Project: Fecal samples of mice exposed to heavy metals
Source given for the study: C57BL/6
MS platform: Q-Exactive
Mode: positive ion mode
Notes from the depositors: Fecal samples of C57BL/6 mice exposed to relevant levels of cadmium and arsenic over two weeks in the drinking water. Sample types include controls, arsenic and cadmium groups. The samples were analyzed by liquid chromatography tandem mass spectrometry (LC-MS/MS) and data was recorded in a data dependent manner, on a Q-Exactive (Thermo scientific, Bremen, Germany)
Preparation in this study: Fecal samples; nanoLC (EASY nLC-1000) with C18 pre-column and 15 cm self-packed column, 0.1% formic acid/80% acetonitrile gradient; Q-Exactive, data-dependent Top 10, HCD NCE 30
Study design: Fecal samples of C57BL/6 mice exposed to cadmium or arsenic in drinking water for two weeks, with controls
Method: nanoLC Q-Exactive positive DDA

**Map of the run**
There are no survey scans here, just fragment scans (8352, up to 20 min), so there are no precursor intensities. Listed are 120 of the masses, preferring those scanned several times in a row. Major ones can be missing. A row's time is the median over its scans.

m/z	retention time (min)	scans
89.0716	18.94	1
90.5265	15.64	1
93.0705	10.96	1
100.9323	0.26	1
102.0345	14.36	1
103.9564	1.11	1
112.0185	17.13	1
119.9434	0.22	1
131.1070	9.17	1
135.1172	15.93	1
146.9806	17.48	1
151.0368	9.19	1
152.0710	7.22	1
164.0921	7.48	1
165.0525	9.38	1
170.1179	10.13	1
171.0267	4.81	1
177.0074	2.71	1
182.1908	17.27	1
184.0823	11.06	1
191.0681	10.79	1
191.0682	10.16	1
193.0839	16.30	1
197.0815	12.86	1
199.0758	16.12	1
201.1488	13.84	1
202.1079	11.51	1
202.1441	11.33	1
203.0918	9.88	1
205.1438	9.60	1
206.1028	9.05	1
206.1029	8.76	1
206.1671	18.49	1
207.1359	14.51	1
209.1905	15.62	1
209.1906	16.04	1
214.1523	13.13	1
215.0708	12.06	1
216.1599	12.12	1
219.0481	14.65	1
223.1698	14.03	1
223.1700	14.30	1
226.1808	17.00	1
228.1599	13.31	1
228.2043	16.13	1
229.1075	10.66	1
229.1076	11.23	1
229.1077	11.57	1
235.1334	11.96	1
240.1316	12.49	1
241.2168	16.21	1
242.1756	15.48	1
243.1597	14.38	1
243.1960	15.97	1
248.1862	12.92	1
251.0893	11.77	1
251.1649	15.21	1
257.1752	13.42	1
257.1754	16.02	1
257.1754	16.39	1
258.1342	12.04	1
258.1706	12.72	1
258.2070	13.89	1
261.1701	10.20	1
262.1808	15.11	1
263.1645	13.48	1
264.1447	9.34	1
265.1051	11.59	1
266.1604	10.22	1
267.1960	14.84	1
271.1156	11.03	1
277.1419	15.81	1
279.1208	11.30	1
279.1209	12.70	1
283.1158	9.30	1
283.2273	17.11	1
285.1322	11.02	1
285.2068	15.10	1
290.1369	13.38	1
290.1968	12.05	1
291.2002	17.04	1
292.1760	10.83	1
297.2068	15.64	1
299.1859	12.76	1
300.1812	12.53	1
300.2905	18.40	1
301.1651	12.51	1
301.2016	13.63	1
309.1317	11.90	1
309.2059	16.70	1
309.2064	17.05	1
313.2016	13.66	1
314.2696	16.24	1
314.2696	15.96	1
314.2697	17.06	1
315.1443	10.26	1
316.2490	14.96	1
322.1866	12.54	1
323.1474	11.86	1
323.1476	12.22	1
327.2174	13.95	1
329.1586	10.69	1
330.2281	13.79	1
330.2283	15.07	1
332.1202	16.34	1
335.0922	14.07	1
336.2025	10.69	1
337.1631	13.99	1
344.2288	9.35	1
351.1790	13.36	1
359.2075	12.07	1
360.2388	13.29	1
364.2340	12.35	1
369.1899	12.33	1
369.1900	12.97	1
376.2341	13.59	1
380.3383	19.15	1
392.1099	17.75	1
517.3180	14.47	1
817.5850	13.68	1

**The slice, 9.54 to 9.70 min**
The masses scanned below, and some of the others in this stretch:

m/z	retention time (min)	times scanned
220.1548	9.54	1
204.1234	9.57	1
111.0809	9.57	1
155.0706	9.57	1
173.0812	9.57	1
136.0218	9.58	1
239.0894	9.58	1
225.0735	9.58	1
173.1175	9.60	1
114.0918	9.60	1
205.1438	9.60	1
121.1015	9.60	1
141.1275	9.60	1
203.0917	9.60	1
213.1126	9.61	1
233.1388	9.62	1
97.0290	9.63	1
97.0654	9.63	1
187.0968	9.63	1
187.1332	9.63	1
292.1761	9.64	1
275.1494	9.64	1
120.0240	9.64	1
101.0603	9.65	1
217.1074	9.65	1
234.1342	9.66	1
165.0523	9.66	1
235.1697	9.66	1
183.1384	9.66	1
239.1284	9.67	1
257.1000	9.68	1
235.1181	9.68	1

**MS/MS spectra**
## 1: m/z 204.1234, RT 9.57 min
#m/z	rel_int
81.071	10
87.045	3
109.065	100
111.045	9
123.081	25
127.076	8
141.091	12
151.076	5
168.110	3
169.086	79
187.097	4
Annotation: Fragments: 169.086 C9H13O3+, 141.091 C8H13O2+, 109.065 C7H9O+. Composition C9H18NO4+; not identified further. Estimated probability 1.00. Likely class: Lactones.

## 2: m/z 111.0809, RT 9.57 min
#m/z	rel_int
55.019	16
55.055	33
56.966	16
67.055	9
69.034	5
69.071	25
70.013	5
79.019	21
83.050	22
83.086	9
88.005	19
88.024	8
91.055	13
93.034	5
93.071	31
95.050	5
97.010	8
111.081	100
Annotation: Peaks explained: 93.071 C7H9+, 83.086 C6H11+, 83.050 C5H7O+, 69.071 C5H9+, 55.055 C4H7+, 55.019 C3H3O+. Composition C7H11O+; not identified further. Estimated probability 0.97.

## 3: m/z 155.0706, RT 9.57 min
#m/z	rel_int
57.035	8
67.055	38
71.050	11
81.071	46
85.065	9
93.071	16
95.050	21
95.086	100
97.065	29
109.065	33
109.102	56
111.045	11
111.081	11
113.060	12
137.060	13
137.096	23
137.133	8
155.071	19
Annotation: Composition C8H11O3+; not identified further. Estimated probability 1.00.

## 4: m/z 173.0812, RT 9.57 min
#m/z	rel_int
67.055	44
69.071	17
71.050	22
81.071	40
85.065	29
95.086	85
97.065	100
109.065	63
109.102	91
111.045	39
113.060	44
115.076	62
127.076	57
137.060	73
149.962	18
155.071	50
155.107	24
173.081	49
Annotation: Peaks explained: 137.060 C8H9O2+, 127.076 C7H11O2+, 115.076 C6H11O2+, 109.065 C7H9O+, 97.065 C6H9O+, 95.086 C7H11+. Composition C8H13O4+; not identified further. Estimated probability 0.99.

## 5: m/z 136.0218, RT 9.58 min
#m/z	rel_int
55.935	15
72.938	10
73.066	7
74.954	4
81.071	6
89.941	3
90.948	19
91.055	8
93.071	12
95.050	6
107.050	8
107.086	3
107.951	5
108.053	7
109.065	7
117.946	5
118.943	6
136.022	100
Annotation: Likely inorganic or metal-containing ion. Estimated probability 0.80.

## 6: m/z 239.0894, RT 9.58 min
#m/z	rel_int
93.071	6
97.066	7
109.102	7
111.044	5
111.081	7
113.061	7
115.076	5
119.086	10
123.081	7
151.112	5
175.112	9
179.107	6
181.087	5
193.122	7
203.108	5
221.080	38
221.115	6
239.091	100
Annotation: Peaks explained: 221.080 C10H14NaO4+, 119.086 C9H11+. Ion C10H16NaO5+, likely [M+Na]+ of C10H16O5; structure open. Estimated probability 0.95.

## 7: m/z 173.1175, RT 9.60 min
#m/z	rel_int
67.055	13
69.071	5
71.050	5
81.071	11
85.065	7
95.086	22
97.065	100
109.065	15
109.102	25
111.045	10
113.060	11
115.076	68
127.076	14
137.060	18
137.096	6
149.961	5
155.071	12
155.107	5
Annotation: Assigned product ions: 127.076 C7H11O2+, 115.076 C6H11O2+, 109.102 C8H13+, 109.065 C7H9O+, 97.065 C6H9O+, 95.086 C7H11+. Composition C9H17O3+; not identified further. Estimated probability 1.00.

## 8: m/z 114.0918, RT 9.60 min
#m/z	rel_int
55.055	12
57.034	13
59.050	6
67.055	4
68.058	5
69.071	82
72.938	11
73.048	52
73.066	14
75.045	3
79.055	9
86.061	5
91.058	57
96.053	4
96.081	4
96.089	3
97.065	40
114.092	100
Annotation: Fragment formulas: 97.065 C6H9O+, 69.071 C5H9+. Composition C6H12NO+; not identified further. Estimated probability 1.00.

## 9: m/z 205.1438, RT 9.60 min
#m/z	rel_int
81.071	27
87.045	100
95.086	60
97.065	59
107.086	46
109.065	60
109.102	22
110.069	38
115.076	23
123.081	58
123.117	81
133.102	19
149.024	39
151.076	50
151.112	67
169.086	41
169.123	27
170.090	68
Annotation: Ion C10H21O4+, likely [M+H]+ of C10H20O4; structure open. Estimated probability 0.95.

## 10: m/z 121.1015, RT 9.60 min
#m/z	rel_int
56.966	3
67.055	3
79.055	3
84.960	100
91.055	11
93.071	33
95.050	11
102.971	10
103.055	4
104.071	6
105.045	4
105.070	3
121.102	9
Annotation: Composition C9H13+; not identified further. Another ion of the same compound would help confirm this. Much of the strong signal is not assigned to this ion.

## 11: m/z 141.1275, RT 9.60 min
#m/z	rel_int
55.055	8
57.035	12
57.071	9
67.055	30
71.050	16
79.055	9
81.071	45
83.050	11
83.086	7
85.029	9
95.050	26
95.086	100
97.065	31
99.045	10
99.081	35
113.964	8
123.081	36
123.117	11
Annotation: Peaks explained: 99.081 C6H11O+, 97.065 C6H9O+, 95.086 C7H11+, 81.071 C6H9+, 71.050 C4H7O+, 67.055 C5H7+. Ion C9H17O+, likely [M+H]+ of C9H16O; structure open. Estimated probability 0.97.

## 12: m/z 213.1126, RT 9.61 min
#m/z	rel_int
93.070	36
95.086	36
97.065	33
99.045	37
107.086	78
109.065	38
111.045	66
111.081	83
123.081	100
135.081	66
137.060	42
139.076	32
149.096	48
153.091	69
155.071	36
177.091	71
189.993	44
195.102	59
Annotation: Ion C11H17O4+, likely [M+H]+ of C11H16O4; structure open. Estimated probability 0.86.

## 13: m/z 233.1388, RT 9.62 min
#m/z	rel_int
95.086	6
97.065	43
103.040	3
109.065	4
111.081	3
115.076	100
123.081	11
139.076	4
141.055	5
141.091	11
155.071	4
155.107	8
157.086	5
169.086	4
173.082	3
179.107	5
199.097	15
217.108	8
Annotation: Fragment formulas: 217.108 C10H17O5+, 199.097 C10H15O4+, 155.107 C9H15O2+, 141.091 C8H13O2+, 115.076 C6H11O2+, 97.065 C6H9O+. Ion C11H21O5+, likely [M+H]+ of C11H20O5; structure open. Estimated probability 0.96.

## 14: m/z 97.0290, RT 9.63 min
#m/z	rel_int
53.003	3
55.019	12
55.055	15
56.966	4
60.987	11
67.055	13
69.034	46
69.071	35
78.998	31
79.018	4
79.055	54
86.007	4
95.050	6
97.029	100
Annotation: Composition C5H5O2+; not identified further. Possibly formed in the source.

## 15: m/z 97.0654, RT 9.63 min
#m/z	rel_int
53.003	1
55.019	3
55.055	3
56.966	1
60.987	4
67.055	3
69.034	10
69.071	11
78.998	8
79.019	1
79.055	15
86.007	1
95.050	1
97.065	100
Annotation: Peaks explained: 79.055 C6H7+, 69.071 C5H9+, 69.034 C4H5O+, 67.055 C5H7+. Composition C6H9O+; not identified further. Possibly formed in the source. Estimated probability 1.00.

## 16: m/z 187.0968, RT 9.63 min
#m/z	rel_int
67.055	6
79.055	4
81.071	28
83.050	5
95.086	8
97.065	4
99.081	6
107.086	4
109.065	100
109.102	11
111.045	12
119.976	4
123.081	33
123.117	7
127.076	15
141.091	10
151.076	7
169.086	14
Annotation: Composition C9H15O4+; not identified further. Estimated probability 0.99.

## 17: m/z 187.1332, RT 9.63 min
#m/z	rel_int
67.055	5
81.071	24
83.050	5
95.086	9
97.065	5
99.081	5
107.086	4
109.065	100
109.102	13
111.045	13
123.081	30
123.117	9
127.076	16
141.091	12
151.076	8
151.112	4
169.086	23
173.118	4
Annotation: Peaks explained: 127.076 C7H11O2+, 109.065 C7H9O+, 81.071 C6H9+. Ion C10H19O3+, likely [M+H]+ of C10H18O3; structure open. Estimated probability 0.97.

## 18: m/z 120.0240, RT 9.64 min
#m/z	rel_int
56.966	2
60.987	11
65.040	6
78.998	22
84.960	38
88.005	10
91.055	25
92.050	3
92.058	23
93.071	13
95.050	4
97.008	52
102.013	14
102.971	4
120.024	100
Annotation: Losses from the precursor: H2O to 102.013.

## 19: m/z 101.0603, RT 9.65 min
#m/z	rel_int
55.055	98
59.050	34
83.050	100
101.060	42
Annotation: Fragments: 83.050 C5H7O+, 59.050 C3H7O+, 55.055 C4H7+. Composition C5H9O2+; not identified further. Estimated probability 1.00. Likely class: Lactones.

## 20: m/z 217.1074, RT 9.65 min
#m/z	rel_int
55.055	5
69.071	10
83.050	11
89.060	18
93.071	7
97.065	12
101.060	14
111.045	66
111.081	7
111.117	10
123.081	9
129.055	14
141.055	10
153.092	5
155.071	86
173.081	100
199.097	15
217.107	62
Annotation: Peaks explained: 173.081 C8H13O4+, 155.071 C8H11O3+. [M+H]+ of C10H16O5; a weak lead is Lactone G (AA-DEG), O=C1CCCCC(=O)OCCOCCO1 or something close to it. Estimated probability 0.60.
Possible structures for C10H16O5 [M+H]+ (probability): Lactone G (AA-DEG), O=C1CCCCC(=O)OCCOCCO1 (0.30); not listed (0.70)

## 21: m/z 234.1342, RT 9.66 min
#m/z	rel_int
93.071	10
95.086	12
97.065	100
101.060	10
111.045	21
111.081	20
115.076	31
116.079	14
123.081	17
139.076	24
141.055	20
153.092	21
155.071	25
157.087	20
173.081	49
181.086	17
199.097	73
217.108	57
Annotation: Fragments: 199.097 C10H15O4+, 97.065 C6H9O+. Composition C10H20NO5+; not identified further. Estimated probability 1.00.

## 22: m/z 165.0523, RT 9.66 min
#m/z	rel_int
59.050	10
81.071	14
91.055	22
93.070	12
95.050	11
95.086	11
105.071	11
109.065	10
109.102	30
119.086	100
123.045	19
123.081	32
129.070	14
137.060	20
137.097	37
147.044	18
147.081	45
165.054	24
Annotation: Tentative composition C7H10NaO3+. Another ion of the same compound would help confirm this. Much of the strong signal is not assigned to this ion.

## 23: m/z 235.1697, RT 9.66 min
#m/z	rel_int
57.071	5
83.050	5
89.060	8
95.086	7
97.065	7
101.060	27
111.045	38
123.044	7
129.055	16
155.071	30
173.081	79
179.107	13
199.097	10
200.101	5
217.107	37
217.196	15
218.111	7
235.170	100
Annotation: Tentative composition C15H23O2+. The call may need more than this one scan.

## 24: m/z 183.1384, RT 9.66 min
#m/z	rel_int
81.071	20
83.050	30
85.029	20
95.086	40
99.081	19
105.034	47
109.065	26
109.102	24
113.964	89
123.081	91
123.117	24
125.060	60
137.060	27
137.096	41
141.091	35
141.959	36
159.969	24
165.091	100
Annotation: Assigned product ions: 141.091 C8H13O2+, 137.096 C9H13O+, 125.060 C7H9O2+, 95.086 C7H11+. Ion C11H19O2+, likely [M+H]+ of C11H18O2; structure open. Estimated probability 0.71.

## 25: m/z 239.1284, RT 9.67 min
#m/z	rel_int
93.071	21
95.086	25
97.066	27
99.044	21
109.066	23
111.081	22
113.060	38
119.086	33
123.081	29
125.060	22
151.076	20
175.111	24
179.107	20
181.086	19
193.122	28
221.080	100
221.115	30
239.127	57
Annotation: Assigned ions: 119.086 C9H11+, 113.060 C6H9O2+, 97.066 C6H9O+, 95.086 C7H11+. Ion C13H19O4+, likely [M+H]+ of C13H18O4; structure open. Estimated probability 0.84.

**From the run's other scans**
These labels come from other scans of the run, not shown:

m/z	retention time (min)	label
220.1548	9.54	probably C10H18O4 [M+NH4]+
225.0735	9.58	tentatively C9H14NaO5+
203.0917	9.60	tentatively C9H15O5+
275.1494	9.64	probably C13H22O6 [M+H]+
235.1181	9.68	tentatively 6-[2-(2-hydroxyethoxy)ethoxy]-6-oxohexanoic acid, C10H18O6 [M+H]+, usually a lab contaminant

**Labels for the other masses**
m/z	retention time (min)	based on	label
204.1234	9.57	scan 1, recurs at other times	C9H18NO4+ (perhaps background, or a peak's tail)
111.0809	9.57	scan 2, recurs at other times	C7H11O+ (perhaps background, or a peak's tail)
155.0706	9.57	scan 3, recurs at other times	C8H11O3+ (perhaps background, or a peak's tail)
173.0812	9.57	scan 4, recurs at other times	C8H13O4+ (perhaps background, or a peak's tail)
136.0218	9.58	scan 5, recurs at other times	probably an inorganic or metal-containing ion (perhaps background, or a peak's tail)
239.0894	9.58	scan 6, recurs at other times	probably C10H16O5 [M+Na]+ (perhaps background, or a peak's tail)
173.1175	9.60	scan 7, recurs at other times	C9H17O3+ (perhaps background, or a peak's tail)
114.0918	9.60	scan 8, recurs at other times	C6H12NO+ (perhaps background, or a peak's tail)
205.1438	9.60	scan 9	probably C10H20O4 [M+H]+
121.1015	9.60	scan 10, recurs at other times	probably C9H13+ (the spectrum may be mixed) (perhaps background, or a peak's tail)
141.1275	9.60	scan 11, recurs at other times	probably C9H16O [M+H]+ (perhaps background, or a peak's tail)
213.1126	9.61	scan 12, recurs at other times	probably C11H16O4 [M+H]+ (perhaps background, or a peak's tail)
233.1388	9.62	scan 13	probably C11H20O5 [M+H]+
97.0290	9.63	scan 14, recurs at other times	probably C5H5O2+ (perhaps background, or a peak's tail)
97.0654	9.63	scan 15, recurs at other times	C6H9O+ (perhaps background, or a peak's tail)
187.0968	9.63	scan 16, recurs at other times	C9H15O4+ (perhaps background, or a peak's tail)
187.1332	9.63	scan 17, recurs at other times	probably C10H18O3 [M+H]+ (perhaps background, or a peak's tail)
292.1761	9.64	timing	probably [M+NH4]+ of the molecule that gives 275.1494 (C13H22O6)
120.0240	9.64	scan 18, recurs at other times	no label (perhaps background, or a peak's tail)
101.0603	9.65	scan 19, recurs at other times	C5H9O2+ (perhaps background, or a peak's tail)
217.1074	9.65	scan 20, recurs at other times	tentatively Lactone G (AA-DEG) or an isomer, C10H16O5 [M+H]+, usually a lab contaminant (perhaps background, or a peak's tail)
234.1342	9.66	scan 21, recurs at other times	C10H20NO5+ (perhaps background, or a peak's tail)
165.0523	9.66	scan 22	tentatively C7H10NaO3+ (the spectrum may be mixed)
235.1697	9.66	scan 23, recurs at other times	tentatively C15H23O2+ (perhaps background, or a peak's tail)
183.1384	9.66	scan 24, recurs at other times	probably C11H18O2 [M+H]+ (perhaps background, or a peak's tail)
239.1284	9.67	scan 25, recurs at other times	probably C13H18O4 [M+H]+ (perhaps background, or a peak's tail)
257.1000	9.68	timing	probably [M+Na]+ of the molecule that gives 235.1181 (C10H18O6), usually a lab contaminant

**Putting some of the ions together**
- At 9.64 min, 2 masses probably come from one molecule, C13H22O6: 275.1494 [M+H]+ and 292.1761 [M+NH4]+.
- At 9.68 min, 2 masses probably come from one molecule, tentatively 6-[2-(2-hydroxyethoxy)ethoxy]-6-oxohexanoic acid (C10H18O6), usually a lab contaminant: 235.1181 [M+H]+ and 257.1000 [M+Na]+.